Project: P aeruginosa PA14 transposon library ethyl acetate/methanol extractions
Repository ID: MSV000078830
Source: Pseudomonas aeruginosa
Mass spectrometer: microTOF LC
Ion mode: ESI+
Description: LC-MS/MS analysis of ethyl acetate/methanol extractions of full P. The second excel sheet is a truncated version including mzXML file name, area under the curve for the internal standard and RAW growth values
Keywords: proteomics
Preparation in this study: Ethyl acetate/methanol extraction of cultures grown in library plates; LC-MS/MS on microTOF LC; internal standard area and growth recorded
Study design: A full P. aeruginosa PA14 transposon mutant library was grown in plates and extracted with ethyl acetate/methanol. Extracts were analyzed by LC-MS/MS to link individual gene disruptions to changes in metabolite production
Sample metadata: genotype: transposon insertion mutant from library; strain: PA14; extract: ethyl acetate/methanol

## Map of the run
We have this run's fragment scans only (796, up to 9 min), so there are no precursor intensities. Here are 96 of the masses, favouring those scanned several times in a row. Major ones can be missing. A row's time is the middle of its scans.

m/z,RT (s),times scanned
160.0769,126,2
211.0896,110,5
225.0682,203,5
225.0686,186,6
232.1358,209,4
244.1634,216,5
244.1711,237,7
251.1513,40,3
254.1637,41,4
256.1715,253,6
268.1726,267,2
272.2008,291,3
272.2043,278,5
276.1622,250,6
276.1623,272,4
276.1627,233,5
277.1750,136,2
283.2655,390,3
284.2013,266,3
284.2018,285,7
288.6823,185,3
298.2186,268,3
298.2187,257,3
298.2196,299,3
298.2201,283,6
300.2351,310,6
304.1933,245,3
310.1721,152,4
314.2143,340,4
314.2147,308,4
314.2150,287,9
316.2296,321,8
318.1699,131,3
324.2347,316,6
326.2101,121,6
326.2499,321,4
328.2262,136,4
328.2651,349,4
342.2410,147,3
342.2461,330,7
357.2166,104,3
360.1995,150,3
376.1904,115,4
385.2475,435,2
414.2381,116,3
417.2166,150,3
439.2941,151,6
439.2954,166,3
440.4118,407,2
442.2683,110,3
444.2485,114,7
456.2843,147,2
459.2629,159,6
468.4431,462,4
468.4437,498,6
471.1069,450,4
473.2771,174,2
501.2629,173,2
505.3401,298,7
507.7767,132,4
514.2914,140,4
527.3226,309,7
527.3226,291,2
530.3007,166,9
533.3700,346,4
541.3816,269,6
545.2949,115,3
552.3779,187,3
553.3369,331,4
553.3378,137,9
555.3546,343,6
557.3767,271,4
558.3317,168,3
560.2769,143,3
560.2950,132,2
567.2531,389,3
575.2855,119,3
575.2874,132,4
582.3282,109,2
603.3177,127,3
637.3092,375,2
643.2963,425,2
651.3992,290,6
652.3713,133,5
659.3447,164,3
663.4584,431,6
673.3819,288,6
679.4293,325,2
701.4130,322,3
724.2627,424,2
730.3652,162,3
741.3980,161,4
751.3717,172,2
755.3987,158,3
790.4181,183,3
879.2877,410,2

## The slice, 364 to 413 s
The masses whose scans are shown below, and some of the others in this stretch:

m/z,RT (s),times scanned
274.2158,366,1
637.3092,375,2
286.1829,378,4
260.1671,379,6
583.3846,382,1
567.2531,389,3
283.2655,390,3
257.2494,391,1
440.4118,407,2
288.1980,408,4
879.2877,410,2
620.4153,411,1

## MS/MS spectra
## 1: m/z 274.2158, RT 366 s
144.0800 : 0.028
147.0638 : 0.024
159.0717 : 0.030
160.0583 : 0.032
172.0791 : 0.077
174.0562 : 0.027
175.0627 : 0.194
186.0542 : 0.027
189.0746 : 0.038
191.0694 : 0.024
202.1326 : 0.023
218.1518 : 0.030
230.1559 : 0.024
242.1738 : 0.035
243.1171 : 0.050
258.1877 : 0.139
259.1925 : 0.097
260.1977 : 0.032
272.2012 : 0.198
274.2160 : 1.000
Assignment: The ion is C18H28NO+. This scan alone may not settle the call.

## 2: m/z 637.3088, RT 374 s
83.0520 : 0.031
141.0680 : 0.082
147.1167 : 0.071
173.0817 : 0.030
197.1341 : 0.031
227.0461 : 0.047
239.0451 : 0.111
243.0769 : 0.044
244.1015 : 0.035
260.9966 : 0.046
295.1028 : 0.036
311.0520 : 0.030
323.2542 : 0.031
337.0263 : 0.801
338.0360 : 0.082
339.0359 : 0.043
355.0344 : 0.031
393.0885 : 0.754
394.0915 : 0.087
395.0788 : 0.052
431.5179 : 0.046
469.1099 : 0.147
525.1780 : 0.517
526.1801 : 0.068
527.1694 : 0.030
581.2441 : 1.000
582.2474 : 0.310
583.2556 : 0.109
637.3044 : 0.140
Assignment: Best ion formula, uncertain: C33H51O8P2+.
Ranked candidates for C33H50O8P2 [M+H]+: CC(C)(C)c1ccc(OP2(=O)OCC3(CO2)COP(=O)(Oc2ccc(C(C)(C)C)cc2C(C)(C)C)OC3)c(C(C)(C)C)c1 0.47; not listed 0.53
Peaks: m/z 147.1167 C11H15+; m/z 227.0461 C10H12O4P+; m/z 243.0769 C11H16O4P+; m/z 393.0885 C15H23O8P2+; m/z 395.0788 C18H21O6P2+; m/z 525.1780 C25H35O8P2+; m/z 581.2441 C29H43O8P2+ loss of C4H8; m/z 583.2556 C29H45O8P2+ loss of C4H6; m/z 637.3044 precursor

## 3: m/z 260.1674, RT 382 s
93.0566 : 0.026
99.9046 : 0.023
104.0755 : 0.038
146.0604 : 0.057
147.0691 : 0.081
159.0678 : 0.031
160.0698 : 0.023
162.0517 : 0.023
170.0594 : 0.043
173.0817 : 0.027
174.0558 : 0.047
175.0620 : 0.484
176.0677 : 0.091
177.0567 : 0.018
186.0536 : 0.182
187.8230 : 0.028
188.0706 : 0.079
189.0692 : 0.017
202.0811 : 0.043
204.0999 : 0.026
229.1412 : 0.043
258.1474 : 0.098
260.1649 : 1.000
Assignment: C16H22NO2+; most likely C16H21NO2 as [M+H]+. No structure assigned.
Ranked candidates for C16H21NO2 [M+H]+: 2-heptyl-3-hydroxy-4(1H)-Quinolone, CCCCCCCc1nc2ccccc2c(O)c1O 0.37; not listed 0.63
Peaks: m/z 146.0604 C9H8NO+; m/z 174.0558 C10H8NO2+ loss of C6H14; m/z 188.0706 C11H10NO2+ loss of C5H12; m/z 204.0999 C12H14NO2+ loss of C4H8; m/z 260.1649 precursor

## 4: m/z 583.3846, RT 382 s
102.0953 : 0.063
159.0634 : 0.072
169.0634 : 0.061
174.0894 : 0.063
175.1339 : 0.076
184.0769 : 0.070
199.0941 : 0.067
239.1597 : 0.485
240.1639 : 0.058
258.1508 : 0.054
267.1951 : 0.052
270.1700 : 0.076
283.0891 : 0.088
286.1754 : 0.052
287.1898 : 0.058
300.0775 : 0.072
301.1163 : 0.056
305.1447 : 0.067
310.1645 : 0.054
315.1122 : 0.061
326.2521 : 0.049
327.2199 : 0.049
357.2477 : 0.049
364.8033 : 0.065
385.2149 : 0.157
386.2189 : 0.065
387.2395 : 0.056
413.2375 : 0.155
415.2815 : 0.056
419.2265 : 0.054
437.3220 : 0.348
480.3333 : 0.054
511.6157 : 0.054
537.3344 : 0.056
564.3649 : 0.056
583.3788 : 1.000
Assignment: C30H56NaO9+; most likely C30H56O9 as [M+Na]+. No structure assigned. Class: Fatty Acyls. This scan alone may not settle the call.
Ranked candidates for C30H56O9 [M+Na]+: CCCCCCCCCC(CC(=O)O)OC(=O)CC(CCCCCCCCC)OC1OC(C)C(O)C(O)C1O 0.40; not listed 0.60
Peaks: m/z 175.1339 C9H19O3+; m/z 239.1597 C12H24NaO3+; m/z 327.2199 C18H31O5+; m/z 437.3220 C24H46NaO5+; m/z 537.3344 C28H50NaO8+ loss of C2H6O; m/z 583.3788 precursor

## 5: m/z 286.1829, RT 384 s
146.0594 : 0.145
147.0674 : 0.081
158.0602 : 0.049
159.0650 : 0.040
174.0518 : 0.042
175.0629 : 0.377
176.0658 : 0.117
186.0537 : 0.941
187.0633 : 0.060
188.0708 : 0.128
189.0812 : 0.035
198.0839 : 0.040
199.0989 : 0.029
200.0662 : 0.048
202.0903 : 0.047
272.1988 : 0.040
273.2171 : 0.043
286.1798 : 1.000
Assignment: Reads as calcium adduct ion (CaC15H29NNa+).

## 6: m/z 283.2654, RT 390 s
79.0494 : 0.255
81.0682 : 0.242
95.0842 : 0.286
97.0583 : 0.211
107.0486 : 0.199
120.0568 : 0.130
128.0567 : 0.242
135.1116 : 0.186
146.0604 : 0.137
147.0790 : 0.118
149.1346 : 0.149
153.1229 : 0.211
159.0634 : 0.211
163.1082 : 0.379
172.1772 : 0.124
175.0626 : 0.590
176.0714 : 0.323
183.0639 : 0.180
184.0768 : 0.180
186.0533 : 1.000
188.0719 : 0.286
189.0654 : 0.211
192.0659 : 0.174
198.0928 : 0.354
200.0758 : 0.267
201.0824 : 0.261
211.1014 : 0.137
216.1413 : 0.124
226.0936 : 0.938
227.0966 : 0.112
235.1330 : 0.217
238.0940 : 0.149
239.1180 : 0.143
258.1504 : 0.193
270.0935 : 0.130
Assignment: Best ion formula, uncertain: C18H35O2+. This scan alone may not settle the call. Some main peaks are unassigned, so the spectrum may be mixed.

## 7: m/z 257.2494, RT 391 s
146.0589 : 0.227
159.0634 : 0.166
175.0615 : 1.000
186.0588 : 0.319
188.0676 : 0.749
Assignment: Best ion formula, uncertain: C16H33O2+. This scan alone may not settle the call. Some main peaks are unassigned, so the spectrum may be mixed.

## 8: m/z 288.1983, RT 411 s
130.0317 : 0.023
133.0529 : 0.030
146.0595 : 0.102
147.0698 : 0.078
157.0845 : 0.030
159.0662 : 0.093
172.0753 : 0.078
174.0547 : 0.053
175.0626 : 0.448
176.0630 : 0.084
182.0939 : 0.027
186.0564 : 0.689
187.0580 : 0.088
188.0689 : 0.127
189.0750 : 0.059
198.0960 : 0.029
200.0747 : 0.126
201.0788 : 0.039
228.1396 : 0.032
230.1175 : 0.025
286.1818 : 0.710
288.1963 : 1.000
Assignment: Reads as calcium adduct ion (CaC17H30N+).

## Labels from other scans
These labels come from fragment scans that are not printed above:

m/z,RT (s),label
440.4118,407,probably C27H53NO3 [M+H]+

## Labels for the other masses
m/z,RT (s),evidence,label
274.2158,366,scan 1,probably C18H28NO+
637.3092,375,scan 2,tentatively C33H51O8P2+
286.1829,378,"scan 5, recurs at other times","probably a calcium adduct ion (perhaps background, or a peak's tail)"
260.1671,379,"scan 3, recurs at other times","probably C16H21NO2 [M+H]+ (perhaps background, or a peak's tail)"
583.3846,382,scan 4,probably C30H56O9 [M+Na]+
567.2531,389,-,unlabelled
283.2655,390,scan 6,tentatively C18H35O2+ (the spectrum may be mixed)
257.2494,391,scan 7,tentatively C16H33O2+ (the spectrum may be mixed)
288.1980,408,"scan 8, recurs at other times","probably a calcium adduct ion (perhaps background, or a peak's tail)"
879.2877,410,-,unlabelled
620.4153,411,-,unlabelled